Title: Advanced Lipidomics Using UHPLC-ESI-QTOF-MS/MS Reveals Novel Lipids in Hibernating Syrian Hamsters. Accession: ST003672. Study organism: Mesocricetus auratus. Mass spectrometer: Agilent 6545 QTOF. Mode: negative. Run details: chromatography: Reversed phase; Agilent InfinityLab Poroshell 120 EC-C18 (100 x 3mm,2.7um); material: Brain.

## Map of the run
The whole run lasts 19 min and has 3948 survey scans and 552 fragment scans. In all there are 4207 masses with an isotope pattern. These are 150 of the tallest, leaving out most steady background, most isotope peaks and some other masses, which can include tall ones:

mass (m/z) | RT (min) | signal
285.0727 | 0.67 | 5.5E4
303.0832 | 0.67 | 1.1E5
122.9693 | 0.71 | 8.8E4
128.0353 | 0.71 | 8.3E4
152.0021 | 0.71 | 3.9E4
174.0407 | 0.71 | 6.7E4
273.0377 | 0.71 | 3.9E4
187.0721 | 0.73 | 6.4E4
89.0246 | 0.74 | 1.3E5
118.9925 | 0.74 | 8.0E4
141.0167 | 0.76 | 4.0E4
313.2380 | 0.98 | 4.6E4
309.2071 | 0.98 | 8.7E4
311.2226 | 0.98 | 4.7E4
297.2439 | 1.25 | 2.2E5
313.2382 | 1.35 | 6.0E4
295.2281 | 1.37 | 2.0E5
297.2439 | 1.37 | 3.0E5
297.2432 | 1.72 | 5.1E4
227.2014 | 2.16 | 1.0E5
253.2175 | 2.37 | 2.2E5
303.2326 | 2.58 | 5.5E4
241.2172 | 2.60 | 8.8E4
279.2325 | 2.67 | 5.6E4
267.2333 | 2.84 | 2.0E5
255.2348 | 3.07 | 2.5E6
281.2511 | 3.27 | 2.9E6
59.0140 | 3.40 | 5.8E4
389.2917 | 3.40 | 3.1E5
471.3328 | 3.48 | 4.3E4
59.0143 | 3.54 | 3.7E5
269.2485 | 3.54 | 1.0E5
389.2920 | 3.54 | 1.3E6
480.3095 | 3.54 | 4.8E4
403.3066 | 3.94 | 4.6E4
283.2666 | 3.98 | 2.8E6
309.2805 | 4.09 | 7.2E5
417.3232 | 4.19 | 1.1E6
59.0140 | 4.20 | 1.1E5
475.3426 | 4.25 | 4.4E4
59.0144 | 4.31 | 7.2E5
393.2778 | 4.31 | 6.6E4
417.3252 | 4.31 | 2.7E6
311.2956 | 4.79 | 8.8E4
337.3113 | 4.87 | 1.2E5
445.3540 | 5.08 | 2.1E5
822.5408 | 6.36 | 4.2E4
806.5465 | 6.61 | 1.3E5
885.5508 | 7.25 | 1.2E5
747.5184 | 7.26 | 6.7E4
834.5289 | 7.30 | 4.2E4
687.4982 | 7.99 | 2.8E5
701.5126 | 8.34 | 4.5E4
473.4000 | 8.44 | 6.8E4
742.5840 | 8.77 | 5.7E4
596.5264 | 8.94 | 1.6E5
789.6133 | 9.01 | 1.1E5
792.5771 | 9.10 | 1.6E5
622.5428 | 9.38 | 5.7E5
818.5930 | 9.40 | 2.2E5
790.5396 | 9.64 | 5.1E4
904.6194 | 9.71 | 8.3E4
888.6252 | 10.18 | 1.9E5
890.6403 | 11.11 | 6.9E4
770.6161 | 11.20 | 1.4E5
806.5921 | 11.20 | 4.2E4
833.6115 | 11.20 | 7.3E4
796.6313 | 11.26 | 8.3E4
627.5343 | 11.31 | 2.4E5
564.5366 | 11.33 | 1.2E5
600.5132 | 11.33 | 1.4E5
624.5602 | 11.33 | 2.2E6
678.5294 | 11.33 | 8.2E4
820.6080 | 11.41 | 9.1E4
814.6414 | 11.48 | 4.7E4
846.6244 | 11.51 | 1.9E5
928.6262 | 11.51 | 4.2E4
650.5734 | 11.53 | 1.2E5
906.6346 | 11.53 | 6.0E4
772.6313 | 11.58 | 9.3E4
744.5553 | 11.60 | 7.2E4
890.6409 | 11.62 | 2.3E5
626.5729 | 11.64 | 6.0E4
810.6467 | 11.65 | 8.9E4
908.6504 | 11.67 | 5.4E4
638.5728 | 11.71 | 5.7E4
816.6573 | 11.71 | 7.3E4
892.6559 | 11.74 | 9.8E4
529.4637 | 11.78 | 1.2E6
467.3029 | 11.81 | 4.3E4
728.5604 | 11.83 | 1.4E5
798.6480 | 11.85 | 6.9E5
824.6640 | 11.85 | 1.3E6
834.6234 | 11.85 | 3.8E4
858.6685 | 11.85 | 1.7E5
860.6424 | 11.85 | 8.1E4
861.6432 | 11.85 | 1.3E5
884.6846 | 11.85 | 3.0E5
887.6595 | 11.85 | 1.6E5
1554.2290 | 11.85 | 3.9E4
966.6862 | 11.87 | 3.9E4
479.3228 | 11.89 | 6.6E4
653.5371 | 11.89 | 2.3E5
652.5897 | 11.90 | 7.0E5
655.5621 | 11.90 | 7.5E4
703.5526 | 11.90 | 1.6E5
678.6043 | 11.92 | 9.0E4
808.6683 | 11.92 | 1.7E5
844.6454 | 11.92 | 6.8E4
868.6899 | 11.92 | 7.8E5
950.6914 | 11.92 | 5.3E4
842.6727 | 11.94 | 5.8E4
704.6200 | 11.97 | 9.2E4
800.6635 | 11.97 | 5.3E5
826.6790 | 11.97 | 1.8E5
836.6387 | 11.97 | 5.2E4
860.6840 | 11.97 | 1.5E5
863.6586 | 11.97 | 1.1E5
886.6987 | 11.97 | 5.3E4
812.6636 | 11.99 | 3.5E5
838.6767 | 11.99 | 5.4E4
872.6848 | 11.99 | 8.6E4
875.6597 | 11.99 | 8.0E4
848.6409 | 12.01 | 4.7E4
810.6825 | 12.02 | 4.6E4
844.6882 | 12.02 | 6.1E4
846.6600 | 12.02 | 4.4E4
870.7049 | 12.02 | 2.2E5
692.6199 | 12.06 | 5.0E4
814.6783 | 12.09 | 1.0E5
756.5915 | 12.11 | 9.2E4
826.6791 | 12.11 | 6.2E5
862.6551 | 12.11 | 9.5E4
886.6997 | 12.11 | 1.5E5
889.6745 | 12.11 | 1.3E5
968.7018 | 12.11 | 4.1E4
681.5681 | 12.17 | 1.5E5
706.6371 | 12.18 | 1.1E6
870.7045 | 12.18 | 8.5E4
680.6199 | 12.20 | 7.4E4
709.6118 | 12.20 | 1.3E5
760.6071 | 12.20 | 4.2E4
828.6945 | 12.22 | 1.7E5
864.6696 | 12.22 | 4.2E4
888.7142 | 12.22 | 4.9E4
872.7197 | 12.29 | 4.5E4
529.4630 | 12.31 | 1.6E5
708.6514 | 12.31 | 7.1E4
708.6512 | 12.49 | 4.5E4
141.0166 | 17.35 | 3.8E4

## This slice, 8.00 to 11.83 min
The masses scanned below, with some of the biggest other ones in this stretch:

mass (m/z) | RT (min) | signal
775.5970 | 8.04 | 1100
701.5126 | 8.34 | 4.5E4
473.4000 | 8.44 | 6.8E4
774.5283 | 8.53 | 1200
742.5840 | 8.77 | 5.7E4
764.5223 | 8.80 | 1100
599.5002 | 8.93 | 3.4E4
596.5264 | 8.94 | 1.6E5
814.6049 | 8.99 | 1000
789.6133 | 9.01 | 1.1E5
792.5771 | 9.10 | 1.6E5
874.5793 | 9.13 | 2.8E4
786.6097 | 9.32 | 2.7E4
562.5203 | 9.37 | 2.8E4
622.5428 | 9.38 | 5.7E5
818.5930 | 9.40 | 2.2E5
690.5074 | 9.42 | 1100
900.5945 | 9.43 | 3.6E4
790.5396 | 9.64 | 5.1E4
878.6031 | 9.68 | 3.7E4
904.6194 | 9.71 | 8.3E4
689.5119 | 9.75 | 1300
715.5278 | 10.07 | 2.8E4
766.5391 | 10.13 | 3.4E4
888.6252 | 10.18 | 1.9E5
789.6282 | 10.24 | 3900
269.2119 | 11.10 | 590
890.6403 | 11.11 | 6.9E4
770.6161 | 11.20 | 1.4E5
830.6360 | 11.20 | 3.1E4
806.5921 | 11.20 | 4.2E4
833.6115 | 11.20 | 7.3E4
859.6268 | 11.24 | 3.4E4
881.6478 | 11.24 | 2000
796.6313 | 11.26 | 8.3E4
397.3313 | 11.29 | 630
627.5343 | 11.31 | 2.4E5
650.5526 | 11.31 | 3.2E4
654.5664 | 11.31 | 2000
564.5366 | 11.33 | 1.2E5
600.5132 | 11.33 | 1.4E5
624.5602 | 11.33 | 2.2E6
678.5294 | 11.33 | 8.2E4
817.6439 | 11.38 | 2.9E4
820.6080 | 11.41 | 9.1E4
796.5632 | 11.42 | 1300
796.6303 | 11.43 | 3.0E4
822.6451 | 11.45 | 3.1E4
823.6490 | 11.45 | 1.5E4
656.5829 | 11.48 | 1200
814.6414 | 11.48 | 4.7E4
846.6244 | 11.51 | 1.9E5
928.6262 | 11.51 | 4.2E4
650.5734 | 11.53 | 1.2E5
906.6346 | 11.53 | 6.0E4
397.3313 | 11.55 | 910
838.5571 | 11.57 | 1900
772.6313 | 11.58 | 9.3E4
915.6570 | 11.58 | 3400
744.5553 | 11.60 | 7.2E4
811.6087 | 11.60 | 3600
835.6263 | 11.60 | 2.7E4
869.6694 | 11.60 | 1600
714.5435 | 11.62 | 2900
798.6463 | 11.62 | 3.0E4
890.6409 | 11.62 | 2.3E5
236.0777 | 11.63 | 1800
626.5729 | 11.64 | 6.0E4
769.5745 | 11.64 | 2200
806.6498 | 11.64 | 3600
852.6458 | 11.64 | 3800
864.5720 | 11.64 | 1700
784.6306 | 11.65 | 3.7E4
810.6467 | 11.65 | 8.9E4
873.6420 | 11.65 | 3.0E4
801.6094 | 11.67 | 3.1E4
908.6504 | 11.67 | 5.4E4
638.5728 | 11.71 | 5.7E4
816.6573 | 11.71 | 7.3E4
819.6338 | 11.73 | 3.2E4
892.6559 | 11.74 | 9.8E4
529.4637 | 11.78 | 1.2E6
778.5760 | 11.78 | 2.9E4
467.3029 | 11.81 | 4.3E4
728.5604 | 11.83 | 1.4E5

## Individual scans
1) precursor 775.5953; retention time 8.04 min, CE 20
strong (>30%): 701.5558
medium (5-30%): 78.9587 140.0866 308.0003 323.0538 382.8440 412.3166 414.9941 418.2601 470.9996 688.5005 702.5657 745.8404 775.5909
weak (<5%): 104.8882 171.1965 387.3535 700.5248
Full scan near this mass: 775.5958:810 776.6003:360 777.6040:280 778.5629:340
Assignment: Probably SM 35:1;O2, C40H81N2O6P, as [M+CH3COO]-.
Peaks: 775.5909 = precursor; 700.5248 = C39H75NO7P- (loss of C3H9NO); 78.9587 = O3P-

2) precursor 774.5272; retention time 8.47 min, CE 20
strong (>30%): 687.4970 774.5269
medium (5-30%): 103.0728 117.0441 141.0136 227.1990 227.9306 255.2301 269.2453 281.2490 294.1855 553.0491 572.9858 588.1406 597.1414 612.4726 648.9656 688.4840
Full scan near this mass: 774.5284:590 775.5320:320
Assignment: Lipid: PS 17:0_18:1 (C41H78NO10P, [M-H]-).
Peaks: 774.5269 = precursor; 612.4726 = C35H67NO5P- (loss of C6H10O5); 281.2490 = C18H33O2-; 269.2453 = C17H33O2-; 255.2301 = C16H31O2-; 227.1990 = C14H27O2-

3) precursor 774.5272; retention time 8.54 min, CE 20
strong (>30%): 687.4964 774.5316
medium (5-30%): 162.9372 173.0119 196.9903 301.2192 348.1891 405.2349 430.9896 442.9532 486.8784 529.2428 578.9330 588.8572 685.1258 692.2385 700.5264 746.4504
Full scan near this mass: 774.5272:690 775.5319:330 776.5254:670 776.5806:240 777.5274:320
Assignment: Likely formula C41H78NO10P ([M-H]-, ion C41H77NO10P-).

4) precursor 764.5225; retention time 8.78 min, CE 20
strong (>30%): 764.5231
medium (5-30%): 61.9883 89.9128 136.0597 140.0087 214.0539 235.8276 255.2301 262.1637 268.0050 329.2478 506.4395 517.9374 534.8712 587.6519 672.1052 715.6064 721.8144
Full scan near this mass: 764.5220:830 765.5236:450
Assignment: Tentative composition C43H75NO8P-.

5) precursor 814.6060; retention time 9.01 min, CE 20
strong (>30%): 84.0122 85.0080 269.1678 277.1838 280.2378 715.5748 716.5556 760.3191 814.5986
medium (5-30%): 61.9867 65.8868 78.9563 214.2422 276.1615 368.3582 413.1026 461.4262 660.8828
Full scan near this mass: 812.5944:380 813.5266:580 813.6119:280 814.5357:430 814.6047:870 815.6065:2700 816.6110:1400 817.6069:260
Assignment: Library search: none. Formula: undetermined.

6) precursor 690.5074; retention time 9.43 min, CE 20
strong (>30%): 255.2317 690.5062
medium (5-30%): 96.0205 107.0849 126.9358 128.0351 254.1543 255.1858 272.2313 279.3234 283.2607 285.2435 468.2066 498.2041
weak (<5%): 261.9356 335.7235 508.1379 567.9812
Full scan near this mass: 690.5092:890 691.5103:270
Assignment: Tentative composition C37H73NO8P-.
Peaks: 690.5062 = precursor; 285.2435 = C17H33O3-; 283.2607 = C18H35O2-; 255.2317 = C16H31O2-; 128.0351 = C5H6NO3-; 107.0849 = C8H11-

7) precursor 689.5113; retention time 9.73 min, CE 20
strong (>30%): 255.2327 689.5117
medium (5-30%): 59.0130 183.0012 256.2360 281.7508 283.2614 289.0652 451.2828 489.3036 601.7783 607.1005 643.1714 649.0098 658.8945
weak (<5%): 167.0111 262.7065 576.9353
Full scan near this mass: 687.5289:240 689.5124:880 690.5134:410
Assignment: Likely formula C38H75O8P ([M-H]-, ion C38H74O8P-). Likely class: Glycerophospholipids.
Peaks: 689.5117 = precursor; 489.3036 = C25H46O7P-; 451.2828 = C22H44O7P-; 283.2614 = C18H35O2-; 255.2327 = C16H31O2-; 167.0111 = C4H8O5P-; 59.0130 = C2H3O2-
Possible structures for C38H75O8P [M-H]- (probability): CCCCCCCCCCCCCCCC(=O)OCC(COP(=O)(O)OCCC)OC(=O)CCCCCCCCCCCCCCC: 0.29; CCCCCCCCCCCCCCCCCC(=O)OC(COC(=O)CCCCCCCCCCCCCCC)COP(=O)(O)OC: 0.27; CCCCCCCCCCCCCCCC(=O)OCC(COP(=O)(O)OC(C)C)OC(=O)CCCCCCCCCCCCCCC: 0.04; not listed: 0.40

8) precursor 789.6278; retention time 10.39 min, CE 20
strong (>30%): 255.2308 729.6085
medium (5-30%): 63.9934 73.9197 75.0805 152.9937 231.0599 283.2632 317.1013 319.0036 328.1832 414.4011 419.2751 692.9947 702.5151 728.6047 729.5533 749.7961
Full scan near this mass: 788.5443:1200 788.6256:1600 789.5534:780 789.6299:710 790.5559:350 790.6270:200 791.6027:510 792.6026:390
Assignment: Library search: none. Formula: undetermined. Precursor loses C2H4O2 to 729.6085. The spectrum may be mixed.

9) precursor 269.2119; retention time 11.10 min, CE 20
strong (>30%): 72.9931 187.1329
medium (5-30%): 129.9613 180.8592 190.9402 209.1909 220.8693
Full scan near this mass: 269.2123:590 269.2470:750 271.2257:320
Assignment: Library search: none. Formula candidates: C16H29O3-, score 0.48. The spectrum may be mixed.

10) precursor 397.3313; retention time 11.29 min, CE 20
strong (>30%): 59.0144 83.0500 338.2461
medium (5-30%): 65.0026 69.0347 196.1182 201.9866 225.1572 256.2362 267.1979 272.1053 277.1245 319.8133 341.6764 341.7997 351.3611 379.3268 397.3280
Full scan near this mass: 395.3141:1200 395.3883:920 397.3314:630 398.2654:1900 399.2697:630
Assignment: Tentative composition C24H45O4-.
Peaks: 397.3280 = precursor; 267.1979 = C16H27O3- (loss of C8H18O); 83.0500 = C5H7O-; 69.0347 = C4H5O-; 65.0026 = C4HO-; 59.0144 = C2H3O2-

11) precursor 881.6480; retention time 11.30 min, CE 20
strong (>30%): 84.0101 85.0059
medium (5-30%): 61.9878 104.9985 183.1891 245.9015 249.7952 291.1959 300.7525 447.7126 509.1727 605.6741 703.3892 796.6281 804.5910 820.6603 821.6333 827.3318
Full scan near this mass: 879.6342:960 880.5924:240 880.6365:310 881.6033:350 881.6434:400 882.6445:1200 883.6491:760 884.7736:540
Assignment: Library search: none. Formula: undetermined.

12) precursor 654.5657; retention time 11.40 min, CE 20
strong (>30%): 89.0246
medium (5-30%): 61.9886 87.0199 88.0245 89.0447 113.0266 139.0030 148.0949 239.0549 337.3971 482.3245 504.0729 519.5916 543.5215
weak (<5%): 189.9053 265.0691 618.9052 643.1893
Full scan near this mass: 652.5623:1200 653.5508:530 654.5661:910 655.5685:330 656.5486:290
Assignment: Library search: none. Formula candidates: C39H76NO6-, score 0.66. Assuming C39H76NO6-: peaks explained: 519.5916 C37H75-, 89.0246 C3H5O3-.

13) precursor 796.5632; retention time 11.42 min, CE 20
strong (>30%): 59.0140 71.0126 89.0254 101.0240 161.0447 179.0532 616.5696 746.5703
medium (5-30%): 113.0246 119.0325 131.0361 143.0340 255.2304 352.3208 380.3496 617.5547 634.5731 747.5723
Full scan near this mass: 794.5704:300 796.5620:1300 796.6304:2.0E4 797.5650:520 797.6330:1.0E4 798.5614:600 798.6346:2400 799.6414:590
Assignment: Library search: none. Formula: undetermined. The spectrum may be mixed.

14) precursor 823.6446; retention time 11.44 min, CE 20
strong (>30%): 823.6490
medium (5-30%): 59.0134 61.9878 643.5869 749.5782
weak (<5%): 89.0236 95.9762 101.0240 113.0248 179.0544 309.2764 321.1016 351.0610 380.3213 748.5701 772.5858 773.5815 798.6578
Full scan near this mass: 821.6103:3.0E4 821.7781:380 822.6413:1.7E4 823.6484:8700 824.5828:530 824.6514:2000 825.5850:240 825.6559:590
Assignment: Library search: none. Formula: undetermined. Precursor loses C6H12O6 to 643.5869.

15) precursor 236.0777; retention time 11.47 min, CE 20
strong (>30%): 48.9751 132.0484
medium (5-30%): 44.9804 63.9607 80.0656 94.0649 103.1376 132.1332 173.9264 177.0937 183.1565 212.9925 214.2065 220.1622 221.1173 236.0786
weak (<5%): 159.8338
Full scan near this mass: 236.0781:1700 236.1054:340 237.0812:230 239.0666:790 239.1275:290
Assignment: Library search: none. Formula candidates: C12H14NO2S-, score 0.33.

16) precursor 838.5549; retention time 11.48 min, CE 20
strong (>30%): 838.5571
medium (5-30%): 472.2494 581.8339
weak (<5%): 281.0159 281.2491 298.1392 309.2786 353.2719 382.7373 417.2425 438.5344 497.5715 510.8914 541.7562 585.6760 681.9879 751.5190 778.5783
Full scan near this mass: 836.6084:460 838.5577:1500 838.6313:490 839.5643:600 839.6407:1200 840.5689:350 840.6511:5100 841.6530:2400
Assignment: Tentative composition C44H82NNaO10P-. This ion alone may not settle the call.

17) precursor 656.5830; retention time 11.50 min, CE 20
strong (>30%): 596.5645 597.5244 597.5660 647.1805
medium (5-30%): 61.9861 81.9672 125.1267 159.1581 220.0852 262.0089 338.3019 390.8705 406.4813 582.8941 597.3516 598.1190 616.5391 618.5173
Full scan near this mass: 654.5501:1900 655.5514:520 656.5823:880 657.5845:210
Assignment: Tentative composition C39H78NO6-. Some main peaks are unassigned, so the spectrum may be mixed.

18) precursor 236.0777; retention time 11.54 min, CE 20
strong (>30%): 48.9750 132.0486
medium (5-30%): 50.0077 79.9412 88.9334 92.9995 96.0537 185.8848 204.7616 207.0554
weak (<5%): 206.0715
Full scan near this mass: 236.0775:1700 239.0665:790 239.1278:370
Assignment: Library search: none. Formula candidates: C9H18NO2S2-, score 0.51; C12H14NO2S-, score 0.09. If right, neutral C9H19NO2S2, [M-H]-. Assuming C9H18NO2S2-: assigned ions: 132.0486 C5H10NOS-, 48.9750 HOS-.

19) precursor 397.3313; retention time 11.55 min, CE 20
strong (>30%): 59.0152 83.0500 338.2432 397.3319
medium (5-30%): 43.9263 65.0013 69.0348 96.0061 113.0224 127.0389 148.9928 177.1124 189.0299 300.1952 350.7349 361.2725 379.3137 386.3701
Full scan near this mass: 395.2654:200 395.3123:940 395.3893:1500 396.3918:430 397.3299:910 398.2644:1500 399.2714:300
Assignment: Tentative composition C24H45O4-.
Peaks: 397.3319 = precursor; 127.0389 = C6H7O3-; 113.0224 = C5H5O3-; 83.0500 = C5H7O-; 69.0348 = C4H5O-; 59.0152 = C2H3O2-
Possible structures for C24H46O4 [M-H]- (probability): 6-octadecoxy-6-oxohexanoic acid, CCCCCCCCCCCCCCCCCCOC(=O)CCCCC(=O)O: 0.14; 6-(16-methylheptadecoxy)-6-oxohexanoic acid, CC(C)CCCCCCCCCCCCCCCOC(=O)CCCCC(=O)O: 0.06; not listed: 0.80

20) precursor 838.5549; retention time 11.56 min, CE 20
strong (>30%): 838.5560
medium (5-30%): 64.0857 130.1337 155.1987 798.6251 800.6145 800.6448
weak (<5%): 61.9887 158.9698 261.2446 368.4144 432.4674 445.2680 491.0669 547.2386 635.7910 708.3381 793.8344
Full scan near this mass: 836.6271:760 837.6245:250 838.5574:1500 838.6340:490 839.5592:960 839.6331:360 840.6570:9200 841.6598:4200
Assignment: Tentative composition C44H82NNaO10P-. This ion alone may not settle the call.

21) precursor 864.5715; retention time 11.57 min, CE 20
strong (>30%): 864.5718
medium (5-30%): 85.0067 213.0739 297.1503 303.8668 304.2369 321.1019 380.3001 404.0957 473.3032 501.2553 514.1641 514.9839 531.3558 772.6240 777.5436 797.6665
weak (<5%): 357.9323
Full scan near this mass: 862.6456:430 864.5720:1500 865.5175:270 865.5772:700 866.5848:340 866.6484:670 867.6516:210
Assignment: Tentative composition C46H84NNaO10P-. This ion alone may not settle the call.

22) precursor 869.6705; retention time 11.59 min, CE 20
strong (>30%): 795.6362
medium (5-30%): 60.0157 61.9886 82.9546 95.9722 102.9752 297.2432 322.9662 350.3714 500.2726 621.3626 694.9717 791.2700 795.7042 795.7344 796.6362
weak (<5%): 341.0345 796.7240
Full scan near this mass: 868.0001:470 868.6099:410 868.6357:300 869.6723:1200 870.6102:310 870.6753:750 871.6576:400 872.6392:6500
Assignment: Tentative composition C49H94N2O8P-.
Peaks: 500.2726 = C25H43NO7P-

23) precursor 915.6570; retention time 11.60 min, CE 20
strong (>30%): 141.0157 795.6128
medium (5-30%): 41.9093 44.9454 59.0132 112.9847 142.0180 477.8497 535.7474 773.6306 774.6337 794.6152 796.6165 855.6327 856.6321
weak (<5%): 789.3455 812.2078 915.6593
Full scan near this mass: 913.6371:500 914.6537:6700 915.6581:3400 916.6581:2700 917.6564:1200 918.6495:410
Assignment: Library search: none. Formula: undetermined. Precursor loses C2H4O2 to 855.6327, C2H8NO4P to 774.6337.

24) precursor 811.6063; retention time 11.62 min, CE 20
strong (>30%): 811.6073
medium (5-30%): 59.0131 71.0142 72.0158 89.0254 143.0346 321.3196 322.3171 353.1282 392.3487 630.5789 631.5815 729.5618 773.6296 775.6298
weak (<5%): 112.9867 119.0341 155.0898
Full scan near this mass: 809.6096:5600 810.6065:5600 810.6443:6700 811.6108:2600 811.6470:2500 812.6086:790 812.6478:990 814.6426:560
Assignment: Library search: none. Formula: undetermined. Precursor loses HCl to 775.6298.

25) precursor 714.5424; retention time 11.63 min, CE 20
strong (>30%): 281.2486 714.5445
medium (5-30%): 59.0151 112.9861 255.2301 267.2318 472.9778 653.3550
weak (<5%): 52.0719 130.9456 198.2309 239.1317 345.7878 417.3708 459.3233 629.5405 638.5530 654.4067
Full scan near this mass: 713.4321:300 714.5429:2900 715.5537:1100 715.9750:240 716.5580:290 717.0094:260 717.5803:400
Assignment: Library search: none. Formula candidates: C40H77NO7P-, score 0.67. If right, neutral C40H78NO7P, [M-H]-. Assuming C40H77NO7P-: assigned ions: 459.3233 C25H48O5P-, 417.3708 C28H49O2-, 281.2486 C18H33O2-, 267.2318 C17H31O2-, 255.2301 C16H31O2-, 112.9861 C4HO4-, 59.0151 C2H3O2-.

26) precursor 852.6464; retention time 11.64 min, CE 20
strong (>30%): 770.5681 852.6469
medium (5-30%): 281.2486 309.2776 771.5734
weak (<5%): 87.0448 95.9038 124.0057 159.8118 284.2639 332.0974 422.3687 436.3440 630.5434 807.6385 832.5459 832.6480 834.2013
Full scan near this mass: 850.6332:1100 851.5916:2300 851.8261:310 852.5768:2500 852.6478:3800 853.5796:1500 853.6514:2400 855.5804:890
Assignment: Tentative composition C49H91NO8P-. This ion alone may not settle the call.
Peaks: 852.6469 = precursor; 770.5681 = C43H81NO8P- (loss of C6H10); 436.3440 = C26H46NO4-; 309.2776 = C20H37O2-; 281.2486 = C18H33O2-; 87.0448 = C4H7O2-

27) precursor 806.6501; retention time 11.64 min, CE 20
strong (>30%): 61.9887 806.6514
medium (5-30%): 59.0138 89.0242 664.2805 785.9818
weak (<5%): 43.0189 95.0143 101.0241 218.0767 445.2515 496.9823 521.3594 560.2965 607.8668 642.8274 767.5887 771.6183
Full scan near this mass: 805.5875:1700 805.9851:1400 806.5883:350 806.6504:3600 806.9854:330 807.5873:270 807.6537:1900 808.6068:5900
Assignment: Tentative composition C48H88NO8-.
Peaks: 806.6514 = precursor; 771.6183 = C48H83O7- (loss of H2O + NH3); 101.0241 = C4H5O3-; 95.0143 = C5H3O2-; 89.0242 = C3H5O3-; 59.0138 = C2H3O2-; 43.0189 = C2H3O-

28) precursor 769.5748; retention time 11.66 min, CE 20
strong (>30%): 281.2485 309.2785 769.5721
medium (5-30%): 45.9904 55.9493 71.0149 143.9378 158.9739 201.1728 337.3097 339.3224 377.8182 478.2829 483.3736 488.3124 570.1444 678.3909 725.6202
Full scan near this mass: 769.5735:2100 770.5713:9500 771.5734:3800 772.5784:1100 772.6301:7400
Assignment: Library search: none. Formula: undetermined.

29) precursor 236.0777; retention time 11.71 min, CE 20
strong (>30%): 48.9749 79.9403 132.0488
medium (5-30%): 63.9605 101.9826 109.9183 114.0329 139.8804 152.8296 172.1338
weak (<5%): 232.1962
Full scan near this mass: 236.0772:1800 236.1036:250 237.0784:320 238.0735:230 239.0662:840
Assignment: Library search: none. Formula candidates: C9H18NO2S2-, score 0.76. If right, neutral C9H19NO2S2, [M-H]-. Assuming C9H18NO2S2-: assigned ions: 172.1338 C9H18NO2-, 132.0488 C5H10NOS-, 48.9749 HOS-.

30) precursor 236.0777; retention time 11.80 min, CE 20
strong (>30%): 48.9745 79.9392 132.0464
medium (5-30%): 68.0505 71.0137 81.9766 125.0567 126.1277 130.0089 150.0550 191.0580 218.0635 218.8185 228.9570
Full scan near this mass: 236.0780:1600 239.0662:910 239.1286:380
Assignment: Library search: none. Formula: undetermined.

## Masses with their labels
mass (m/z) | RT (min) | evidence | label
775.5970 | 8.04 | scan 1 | likely SM 35:1;O2, C40H81N2O6P [M+CH3COO]-
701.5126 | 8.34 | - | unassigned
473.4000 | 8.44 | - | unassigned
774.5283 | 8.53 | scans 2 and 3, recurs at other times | PS 17:0_18:1, C41H78NO10P [M-H]- (perhaps background, or a peak's tail)
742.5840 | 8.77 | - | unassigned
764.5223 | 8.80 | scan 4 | tentatively C43H75NO8P-
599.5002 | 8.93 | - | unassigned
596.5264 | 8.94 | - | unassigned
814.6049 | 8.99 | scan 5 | unassigned
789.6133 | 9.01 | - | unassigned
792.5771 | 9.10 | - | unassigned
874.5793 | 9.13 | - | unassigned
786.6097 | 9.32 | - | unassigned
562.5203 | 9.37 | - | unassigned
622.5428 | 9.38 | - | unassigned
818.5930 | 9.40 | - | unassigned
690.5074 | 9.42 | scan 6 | tentatively C37H73NO8P-
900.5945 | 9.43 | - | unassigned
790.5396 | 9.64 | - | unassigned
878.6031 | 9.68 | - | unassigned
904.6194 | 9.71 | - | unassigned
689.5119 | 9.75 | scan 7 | probably C38H75O8P [M-H]-
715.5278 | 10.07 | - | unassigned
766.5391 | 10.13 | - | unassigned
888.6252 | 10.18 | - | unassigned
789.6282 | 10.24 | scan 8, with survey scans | probably an isotope peak of 788.6249
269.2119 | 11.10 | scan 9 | unassigned
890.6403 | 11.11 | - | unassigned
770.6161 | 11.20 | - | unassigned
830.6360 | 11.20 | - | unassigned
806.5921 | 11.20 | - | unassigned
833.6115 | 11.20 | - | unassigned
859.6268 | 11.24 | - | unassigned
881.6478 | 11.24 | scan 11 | unassigned
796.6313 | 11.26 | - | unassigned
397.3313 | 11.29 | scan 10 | tentatively C24H45O4-
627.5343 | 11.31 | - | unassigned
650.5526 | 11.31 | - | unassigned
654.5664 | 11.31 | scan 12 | unassigned
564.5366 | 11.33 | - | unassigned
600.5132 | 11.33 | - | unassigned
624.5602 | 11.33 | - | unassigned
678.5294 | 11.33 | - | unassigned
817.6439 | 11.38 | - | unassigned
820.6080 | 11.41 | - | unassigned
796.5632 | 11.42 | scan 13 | unassigned
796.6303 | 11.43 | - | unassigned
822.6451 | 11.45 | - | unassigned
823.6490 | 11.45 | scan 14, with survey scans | probably an isotope peak of 822.6451
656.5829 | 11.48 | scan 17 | tentatively C39H78NO6- (the spectrum may be mixed)
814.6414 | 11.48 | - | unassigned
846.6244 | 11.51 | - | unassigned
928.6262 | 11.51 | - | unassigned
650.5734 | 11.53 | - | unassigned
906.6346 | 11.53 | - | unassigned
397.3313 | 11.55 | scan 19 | tentatively C24H45O4-
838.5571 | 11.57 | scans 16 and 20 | tentatively C44H82NNaO10P-
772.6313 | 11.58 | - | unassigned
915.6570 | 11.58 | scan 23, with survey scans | probably an isotope peak of 914.6533
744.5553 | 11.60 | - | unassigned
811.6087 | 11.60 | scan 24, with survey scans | probably an isotope peak of 808.6072
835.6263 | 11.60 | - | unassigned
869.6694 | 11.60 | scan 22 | tentatively C49H94N2O8P-
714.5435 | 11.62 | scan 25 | unassigned
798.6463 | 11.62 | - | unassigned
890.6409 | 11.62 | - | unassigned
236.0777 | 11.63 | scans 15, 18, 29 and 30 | unassigned
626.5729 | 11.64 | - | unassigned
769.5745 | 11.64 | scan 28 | unassigned
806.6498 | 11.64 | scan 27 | tentatively C48H88NO8-
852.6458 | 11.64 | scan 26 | tentatively C49H91NO8P-
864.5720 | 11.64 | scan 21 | tentatively C46H84NNaO10P-
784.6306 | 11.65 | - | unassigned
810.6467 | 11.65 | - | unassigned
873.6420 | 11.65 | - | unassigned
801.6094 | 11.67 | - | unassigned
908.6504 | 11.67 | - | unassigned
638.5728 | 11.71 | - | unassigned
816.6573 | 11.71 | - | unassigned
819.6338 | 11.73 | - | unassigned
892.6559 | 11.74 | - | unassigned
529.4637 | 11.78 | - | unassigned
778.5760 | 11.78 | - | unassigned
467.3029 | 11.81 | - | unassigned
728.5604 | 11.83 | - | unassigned